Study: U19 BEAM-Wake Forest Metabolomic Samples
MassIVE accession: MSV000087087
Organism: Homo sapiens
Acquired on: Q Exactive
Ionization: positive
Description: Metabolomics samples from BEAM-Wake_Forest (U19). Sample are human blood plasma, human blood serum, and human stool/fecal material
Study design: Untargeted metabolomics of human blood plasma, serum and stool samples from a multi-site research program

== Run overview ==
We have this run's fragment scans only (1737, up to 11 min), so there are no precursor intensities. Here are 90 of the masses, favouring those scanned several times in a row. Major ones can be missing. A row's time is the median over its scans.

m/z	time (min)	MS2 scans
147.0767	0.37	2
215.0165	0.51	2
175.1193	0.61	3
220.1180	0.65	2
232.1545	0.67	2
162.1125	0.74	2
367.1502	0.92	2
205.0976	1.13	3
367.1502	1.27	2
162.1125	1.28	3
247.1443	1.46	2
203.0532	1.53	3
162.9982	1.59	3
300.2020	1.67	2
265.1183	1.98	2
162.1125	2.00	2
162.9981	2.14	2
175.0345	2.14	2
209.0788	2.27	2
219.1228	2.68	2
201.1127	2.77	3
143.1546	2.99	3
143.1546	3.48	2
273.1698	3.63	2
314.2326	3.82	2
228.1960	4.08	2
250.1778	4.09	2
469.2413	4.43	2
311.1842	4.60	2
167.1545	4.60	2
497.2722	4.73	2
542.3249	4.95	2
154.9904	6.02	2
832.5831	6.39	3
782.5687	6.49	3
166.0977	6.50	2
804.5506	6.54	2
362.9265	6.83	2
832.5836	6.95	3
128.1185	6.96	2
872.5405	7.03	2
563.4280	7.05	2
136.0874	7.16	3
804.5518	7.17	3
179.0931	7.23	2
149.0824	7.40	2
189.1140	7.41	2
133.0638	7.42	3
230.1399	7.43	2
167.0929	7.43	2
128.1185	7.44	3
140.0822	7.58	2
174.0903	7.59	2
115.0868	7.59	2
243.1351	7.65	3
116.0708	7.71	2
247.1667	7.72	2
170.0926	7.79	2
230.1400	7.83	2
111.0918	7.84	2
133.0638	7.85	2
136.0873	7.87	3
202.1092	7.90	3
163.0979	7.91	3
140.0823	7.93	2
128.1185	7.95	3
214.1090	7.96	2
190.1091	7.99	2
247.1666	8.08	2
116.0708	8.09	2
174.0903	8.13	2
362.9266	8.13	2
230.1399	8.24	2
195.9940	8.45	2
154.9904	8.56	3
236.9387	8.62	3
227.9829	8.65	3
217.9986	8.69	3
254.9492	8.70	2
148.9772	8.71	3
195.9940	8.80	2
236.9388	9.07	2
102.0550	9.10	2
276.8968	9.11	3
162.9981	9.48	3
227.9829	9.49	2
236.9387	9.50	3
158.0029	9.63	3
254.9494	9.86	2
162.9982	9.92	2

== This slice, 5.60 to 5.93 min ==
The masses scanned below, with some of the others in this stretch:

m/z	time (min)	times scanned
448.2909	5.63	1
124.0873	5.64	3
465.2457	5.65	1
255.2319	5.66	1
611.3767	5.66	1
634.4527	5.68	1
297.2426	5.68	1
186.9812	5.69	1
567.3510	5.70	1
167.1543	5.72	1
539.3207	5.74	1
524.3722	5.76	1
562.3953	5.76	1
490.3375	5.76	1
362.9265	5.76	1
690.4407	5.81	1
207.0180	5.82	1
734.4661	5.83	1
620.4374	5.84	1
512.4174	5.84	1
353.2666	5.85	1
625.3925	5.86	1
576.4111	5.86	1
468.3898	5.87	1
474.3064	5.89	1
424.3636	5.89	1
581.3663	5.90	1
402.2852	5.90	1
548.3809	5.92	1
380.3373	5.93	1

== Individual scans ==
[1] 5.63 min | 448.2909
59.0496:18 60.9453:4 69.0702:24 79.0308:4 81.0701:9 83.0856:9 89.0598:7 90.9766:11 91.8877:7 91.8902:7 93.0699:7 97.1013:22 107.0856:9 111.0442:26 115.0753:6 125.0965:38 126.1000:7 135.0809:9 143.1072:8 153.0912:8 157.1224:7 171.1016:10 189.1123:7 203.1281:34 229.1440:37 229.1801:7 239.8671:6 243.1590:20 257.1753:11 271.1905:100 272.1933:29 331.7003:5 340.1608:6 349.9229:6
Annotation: Tentative composition C22H42NO8+. Estimated probability 0.61.
Fragment ions: 59.0496 = C3H7O+ | 69.0702 = C5H9+ | 81.0701 = C6H9+ | 83.0856 = C6H11+ | 89.0598 = C4H9O2+ | 93.0699 = C7H9+ | 97.1013 = C7H13+ | 107.0856 = C8H11+ | 111.0442 = C6H7O2+ | 115.0753 = C6H11O2+ | 125.0965 = C8H13O+ | 135.0809 = C9H11O+ | 143.1072 = C8H15O2+ | 153.0912 = C9H13O2+ | 157.1224 = C9H17O2+ | 171.1016 = C9H15O3+ | 189.1123 = C9H17O4+ | 203.1281 = C10H19O4+ | 229.1440 = C12H21O4+ | 229.1801 = C13H25O3+ | 243.1590 = C13H23O4+ | 257.1753 = C14H25O4+ loss of C8H17NO4 | 271.1905 = C15H27O4+ loss of C7H15NO4

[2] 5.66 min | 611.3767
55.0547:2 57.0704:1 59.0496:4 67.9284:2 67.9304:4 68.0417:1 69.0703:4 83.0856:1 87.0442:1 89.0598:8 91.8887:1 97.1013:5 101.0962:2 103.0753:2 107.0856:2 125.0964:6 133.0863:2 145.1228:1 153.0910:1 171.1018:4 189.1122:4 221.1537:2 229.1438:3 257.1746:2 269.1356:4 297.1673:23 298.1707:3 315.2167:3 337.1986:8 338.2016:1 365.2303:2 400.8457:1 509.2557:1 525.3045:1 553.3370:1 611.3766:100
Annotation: Ion C31H56NaO10+, likely [M+Na]+ of C31H56O10; structure open. Estimated probability 0.76.
Fragment ions: 55.0547 = C4H7+ | 57.0704 = C4H9+ | 59.0496 = C3H7O+ | 69.0703 = C5H9+ | 83.0856 = C6H11+ | 87.0442 = C4H7O2+ | 89.0598 = C4H9O2+ | 97.1013 = C7H13+ | 101.0962 = C6H13O+ | 103.0753 = C5H11O2+ | 107.0856 = C8H11+ | 125.0964 = C8H13O+ | 133.0863 = C6H13O3+ | 145.1228 = C8H17O2+ | 153.0910 = C9H13O2+ | 171.1018 = C9H15O3+ | 189.1122 = C9H17O4+ | 221.1537 = C14H21O2+ | 229.1438 = C12H21O4+ | 257.1746 = C14H25O4+ | 269.1356 = C12H22NaO5+ | 297.1673 = C14H26NaO5+ | 315.2167 = C17H31O5+ | 337.1986 = C17H30NaO5+ | 365.2303 = C19H34NaO5+ | 525.3045 = C26H46NaO9+ loss of C5H10O | 611.3766 = C31H56NaO10+ (precursor)

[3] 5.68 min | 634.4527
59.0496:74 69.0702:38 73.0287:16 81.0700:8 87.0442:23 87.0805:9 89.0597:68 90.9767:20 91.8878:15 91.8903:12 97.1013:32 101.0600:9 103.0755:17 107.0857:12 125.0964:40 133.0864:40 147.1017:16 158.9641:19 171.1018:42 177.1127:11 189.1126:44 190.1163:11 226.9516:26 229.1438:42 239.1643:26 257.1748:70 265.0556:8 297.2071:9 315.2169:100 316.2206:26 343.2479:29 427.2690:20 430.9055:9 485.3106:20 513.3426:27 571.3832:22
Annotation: Ion C33H64NO10+, likely [M+NH4]+ of C33H60O10; structure open. Estimated probability 0.72.
Fragment ions: 59.0496 = C3H7O+ | 69.0702 = C5H9+ | 73.0287 = C3H5O2+ | 81.0700 = C6H9+ | 87.0442 = C4H7O2+ | 87.0805 = C5H11O+ | 89.0597 = C4H9O2+ | 97.1013 = C7H13+ | 101.0600 = C5H9O2+ | 103.0755 = C5H11O2+ | 107.0857 = C8H11+ | 125.0964 = C8H13O+ | 133.0864 = C6H13O3+ | 147.1017 = C7H15O3+ | 171.1018 = C9H15O3+ | 177.1127 = C8H17O4+ | 189.1126 = C9H17O4+ | 229.1438 = C12H21O4+ | 239.1643 = C14H23O3+ | 257.1748 = C14H25O4+ | 265.0556 = C9H13O9+ | 297.2071 = C17H29O4+ | 315.2169 = C17H31O5+ | 343.2479 = C19H35O5+

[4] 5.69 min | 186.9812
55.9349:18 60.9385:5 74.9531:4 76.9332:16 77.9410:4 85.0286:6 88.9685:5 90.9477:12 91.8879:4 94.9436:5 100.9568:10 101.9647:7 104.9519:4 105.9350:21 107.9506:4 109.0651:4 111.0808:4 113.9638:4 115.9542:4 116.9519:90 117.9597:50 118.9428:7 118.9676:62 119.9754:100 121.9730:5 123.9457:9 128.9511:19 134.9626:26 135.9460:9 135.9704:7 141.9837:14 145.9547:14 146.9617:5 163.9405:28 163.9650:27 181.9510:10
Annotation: Reads as inorganic or metal-containing ion. Estimated probability 0.80.

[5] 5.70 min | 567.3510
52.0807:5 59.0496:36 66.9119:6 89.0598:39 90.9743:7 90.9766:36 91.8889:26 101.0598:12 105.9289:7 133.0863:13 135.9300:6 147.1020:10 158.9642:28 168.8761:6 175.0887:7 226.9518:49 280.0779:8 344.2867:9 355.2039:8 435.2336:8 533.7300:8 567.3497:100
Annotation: Low-mass fragments fit 147.1020 C7H15O3+, 133.0863 C6H13O3+, 101.0598 C5H9O2+, 89.0598 C4H9O2+, 59.0496 C3H7O+. Possible markers: 133.0863 (polyethylene glycol unit), 89.0598 (polyethylene glycol unit). No formula scored well. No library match.

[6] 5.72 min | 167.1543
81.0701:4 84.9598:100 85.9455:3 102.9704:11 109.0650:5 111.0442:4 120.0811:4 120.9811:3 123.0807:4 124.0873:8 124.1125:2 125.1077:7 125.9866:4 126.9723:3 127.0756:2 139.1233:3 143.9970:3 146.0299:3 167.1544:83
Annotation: Tentative composition C10H19N2+. This spectrum alone may not be enough to confirm it. Some main peaks are unassigned, so the spectrum may be mixed.

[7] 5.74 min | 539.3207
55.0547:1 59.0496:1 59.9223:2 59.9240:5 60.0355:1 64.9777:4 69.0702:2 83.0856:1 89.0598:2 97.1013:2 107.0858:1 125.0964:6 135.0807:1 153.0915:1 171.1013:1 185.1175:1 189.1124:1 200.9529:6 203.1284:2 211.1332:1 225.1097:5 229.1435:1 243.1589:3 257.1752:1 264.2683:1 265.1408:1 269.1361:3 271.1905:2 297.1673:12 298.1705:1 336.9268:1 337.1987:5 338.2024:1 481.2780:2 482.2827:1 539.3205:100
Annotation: Low-mass fragments fit 171.1013 C9H15O3+, 153.0915 C9H13O2+, 135.0807 C9H11O+, 125.0964 C8H13O+, 107.0858 C8H11+, 97.1013 C7H13+, 89.0598 C4H9O2+, 83.0856 C6H11+, 69.0702 C5H9+, 59.0496 C3H7O+, 55.0547 C4H7+. Possible markers: 89.0598 (polyethylene glycol unit). No formula scored well. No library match.

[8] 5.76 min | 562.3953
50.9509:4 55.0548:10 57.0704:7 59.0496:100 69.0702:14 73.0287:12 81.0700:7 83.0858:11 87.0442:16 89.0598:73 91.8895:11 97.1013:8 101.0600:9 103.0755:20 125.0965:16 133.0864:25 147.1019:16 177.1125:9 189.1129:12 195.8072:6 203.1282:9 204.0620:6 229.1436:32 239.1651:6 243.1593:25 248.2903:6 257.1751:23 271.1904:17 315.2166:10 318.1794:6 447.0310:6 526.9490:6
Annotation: Tentative composition C29H56NO9+. Estimated probability 0.53.
Fragment ions: 55.0548 = C4H7+ | 57.0704 = C4H9+ | 59.0496 = C3H7O+ | 69.0702 = C5H9+ | 73.0287 = C3H5O2+ | 81.0700 = C6H9+ | 83.0858 = C6H11+ | 87.0442 = C4H7O2+ | 89.0598 = C4H9O2+ | 97.1013 = C7H13+ | 101.0600 = C5H9O2+ | 103.0755 = C5H11O2+ | 125.0965 = C8H13O+ | 133.0864 = C6H13O3+ | 147.1019 = C7H15O3+ | 177.1125 = C8H17O4+ | 189.1129 = C9H17O4+ | 203.1282 = C10H19O4+ | 229.1436 = C12H21O4+ | 239.1651 = C14H23O3+ | 243.1593 = C13H23O4+ | 257.1751 = C14H25O4+ | 271.1904 = C15H27O4+ | 315.2166 = C17H31O5+

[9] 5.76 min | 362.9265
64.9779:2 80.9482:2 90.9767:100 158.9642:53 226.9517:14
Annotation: Reads as salt cluster ion. Estimated probability 0.94.

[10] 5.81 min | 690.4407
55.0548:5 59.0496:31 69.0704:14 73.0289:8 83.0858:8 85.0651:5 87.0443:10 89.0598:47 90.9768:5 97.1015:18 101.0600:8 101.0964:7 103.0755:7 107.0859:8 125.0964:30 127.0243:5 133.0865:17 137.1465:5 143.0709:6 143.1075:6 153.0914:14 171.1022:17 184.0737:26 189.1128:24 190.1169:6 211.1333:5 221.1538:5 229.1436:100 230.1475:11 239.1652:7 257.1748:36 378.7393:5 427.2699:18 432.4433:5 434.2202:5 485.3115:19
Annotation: Low-mass fragments fit 171.1022 C9H15O3+, 153.0914 C9H13O2+, 143.0709 C7H11O3+, 133.0865 C6H13O3+, 125.0964 C8H13O+, 107.0859 C8H11+, 103.0755 C5H11O2+, 101.0964 C6H13O+, 101.0600 C5H9O2+, 97.1015 C7H13+, 89.0598 C4H9O2+, 87.0443 C4H7O2+, 83.0858 C6H11+, 73.0289 C3H5O2+, 69.0704 C5H9+, 59.0496 C3H7O+. Possible markers: 133.0865 (polyethylene glycol unit), 89.0598 (polyethylene glycol unit). Candidate ion formulas, none certain: C35H64NO12+, score 0.24. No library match.

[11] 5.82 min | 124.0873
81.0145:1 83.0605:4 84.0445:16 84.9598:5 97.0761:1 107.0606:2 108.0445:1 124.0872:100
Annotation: Tentative composition C6H10N3+.

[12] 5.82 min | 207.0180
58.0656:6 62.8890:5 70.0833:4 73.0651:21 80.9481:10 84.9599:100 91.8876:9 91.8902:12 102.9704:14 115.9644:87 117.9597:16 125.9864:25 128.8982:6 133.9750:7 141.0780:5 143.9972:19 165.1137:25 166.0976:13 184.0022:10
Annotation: Reads as inorganic or metal-containing ion. Estimated probability 0.80.

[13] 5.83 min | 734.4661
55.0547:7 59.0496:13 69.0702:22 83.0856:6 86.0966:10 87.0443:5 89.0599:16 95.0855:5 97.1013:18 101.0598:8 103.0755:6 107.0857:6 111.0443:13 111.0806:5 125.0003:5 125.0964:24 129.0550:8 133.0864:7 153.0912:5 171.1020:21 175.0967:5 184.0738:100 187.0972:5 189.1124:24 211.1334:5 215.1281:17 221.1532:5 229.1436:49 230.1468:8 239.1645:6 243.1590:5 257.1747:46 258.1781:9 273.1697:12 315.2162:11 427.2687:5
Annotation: Low-mass fragments fit 171.1020 C9H15O3+, 153.0912 C9H13O2+, 133.0864 C6H13O3+, 129.0550 C6H9O3+, 125.0964 C8H13O+, 111.0443 C6H7O2+, 107.0857 C8H11+, 103.0755 C5H11O2+, 101.0598 C5H9O2+, 97.1013 C7H13+, 89.0599 C4H9O2+, 87.0443 C4H7O2+, 86.0966 C5H12N+, 83.0856 C6H11+, 69.0702 C5H9+, 59.0496 C3H7O+, 55.0547 C4H7+. Possible markers: 89.0599 (polyethylene glycol unit). No formula scored well. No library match.

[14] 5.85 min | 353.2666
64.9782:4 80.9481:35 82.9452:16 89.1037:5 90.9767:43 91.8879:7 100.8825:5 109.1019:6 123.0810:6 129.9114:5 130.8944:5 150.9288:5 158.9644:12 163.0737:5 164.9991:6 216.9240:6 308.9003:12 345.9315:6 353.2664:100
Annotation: Tentative composition C19H38NaO4+. This ion alone may not settle the call. Some main peaks are unassigned, so the spectrum may be mixed.

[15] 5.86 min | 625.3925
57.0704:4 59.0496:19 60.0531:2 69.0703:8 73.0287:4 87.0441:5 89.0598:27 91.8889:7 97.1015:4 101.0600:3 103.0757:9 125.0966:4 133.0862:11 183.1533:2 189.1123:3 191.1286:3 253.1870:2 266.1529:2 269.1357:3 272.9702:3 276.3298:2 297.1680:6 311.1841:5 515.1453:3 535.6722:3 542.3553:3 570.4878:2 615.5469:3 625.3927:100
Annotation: Ion C32H58NaO10+, likely [M+Na]+ of C32H58O10; structure open. This ion alone may not settle the call. Estimated probability 0.72.
Fragment ions: 57.0704 = C4H9+ | 59.0496 = C3H7O+ | 69.0703 = C5H9+ | 73.0287 = C3H5O2+ | 87.0441 = C4H7O2+ | 89.0598 = C4H9O2+ | 97.1015 = C7H13+ | 101.0600 = C5H9O2+ | 103.0757 = C5H11O2+ | 125.0966 = C8H13O+ | 133.0862 = C6H13O3+ | 189.1123 = C9H17O4+ | 191.1286 = C9H19O4+ | 269.1357 = C12H22NaO5+ | 297.1680 = C14H26NaO5+ | 311.1841 = C15H28NaO5+ | 625.3927 = C32H58NaO10+ (precursor)

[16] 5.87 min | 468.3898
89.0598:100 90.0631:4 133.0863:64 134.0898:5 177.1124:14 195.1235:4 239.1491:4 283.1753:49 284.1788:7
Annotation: Ion C24H54NO7+, likely [M+NH4]+ of C24H50O7; structure open. Estimated probability 0.90.
Fragment ions: 195.1235 = C8H19O5+ | 283.1753 = C12H27O7+ loss of C12H27N
Ranked candidates for C24H50O7 [M+NH4]+: Hexaethylene glycol monododecyl ether, CCCCCCCCCCCCOCCOCCOCCOCCOCCOCCO, p=15% | CCCCCCCCCCC(C)OCCOCCOCCOCCOCCOCCO (in silico), p=5% | CCCCCCCC(CCCC)OCCOCCOCCOCCOCCOCCO, p=4% | other, p=76%

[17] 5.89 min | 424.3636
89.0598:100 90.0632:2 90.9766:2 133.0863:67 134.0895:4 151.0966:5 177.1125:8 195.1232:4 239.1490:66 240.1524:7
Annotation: Likely Laureth-5, CCCCCCCCCCCCOCCOCCOCCOCCOCCO or a close isomer (C22H46O6, [M+NH4]+). Estimated probability 0.78.
Fragment ions: 151.0966 = C6H15O4+ | 239.1490 = C10H23O6+ loss of C12H27N
Ranked candidates for C22H46O6 [M+NH4]+: Laureth-5, CCCCCCCCCCCCOCCOCCOCCOCCOCCO, p=49% | CCCCCCCCCCC(C)OCCOCCOCCOCCOCCO, p=17% | CCCCCCCCCC(CC)OCCOCCOCCOCCOCCO, p=9% | CCCCCCCC(CCCC)OCCOCCOCCOCCOCCO, p=4% | other, p=21%

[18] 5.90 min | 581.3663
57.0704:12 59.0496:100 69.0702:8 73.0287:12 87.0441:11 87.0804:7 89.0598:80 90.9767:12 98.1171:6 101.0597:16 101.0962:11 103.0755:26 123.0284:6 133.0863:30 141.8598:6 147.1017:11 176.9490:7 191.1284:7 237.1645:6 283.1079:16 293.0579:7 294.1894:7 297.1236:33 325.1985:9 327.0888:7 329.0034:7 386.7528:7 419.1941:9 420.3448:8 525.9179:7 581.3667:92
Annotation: Ion C30H54NaO9+, likely [M+Na]+ of C30H54O9; structure open. This ion alone may not settle the call. Estimated probability 0.86.
Fragment ions: 57.0704 = C4H9+ | 59.0496 = C3H7O+ | 69.0702 = C5H9+ | 73.0287 = C3H5O2+ | 87.0441 = C4H7O2+ | 87.0804 = C5H11O+ | 89.0598 = C4H9O2+ | 101.0597 = C5H9O2+ | 101.0962 = C6H13O+ | 103.0755 = C5H11O2+ | 123.0284 = C3H7O5+ | 133.0863 = C6H13O3+ | 147.1017 = C7H15O3+ | 191.1284 = C9H19O4+ | 237.1645 = C18H21+ | 325.1985 = C16H30NaO5+ | 581.3667 = C30H54NaO9+ (precursor)

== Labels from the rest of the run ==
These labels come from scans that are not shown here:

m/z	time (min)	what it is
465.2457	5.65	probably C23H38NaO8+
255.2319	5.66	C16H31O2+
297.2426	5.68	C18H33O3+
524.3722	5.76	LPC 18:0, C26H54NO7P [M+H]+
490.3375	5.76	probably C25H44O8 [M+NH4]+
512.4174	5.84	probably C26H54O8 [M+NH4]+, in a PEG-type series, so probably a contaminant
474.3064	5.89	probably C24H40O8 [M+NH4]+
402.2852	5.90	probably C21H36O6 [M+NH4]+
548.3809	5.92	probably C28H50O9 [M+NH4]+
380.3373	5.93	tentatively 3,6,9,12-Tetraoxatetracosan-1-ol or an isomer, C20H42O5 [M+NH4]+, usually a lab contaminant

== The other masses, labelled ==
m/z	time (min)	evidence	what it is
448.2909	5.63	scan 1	tentatively C22H42NO8+
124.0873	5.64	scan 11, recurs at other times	tentatively C6H10N3+ (perhaps background, or a peak's tail)
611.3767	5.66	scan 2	probably C31H56O10 [M+Na]+
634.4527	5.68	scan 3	probably C33H60O10 [M+NH4]+
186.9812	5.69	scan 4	probably an inorganic or metal-containing ion
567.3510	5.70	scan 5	no label
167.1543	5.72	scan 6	tentatively C10H19N2+ (the spectrum may be mixed)
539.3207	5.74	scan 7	no label
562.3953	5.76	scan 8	tentatively C29H56NO9+
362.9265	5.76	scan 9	probably a salt cluster ion
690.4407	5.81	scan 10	no label
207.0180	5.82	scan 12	probably an inorganic or metal-containing ion
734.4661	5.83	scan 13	no label
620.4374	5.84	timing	probably [M+NH4]+ of the molecule that gives 625.3925 (C32H58O10)
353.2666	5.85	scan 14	tentatively C19H38NaO4+ (the spectrum may be mixed)
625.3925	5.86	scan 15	probably C32H58O10 [M+Na]+
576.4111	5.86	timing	probably [M+NH4]+ of the molecule that gives 581.3663 (C30H54O9)
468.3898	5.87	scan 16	probably C24H50O7 [M+NH4]+, in a PEG-type series, so probably a contaminant
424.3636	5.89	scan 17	likely Laureth-5 or an isomer, C22H46O6 [M+NH4]+, usually a lab contaminant
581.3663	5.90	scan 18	probably C30H54O9 [M+Na]+

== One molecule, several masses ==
- At 5.86 min, 2 masses probably come from one molecule, C32H58O10: 625.3925 [M+Na]+ and 620.4374 [M+NH4]+.
- At 5.90 min, 2 masses probably come from one molecule, C30H54O9: 581.3663 [M+Na]+ and 576.4111 [M+NH4]+.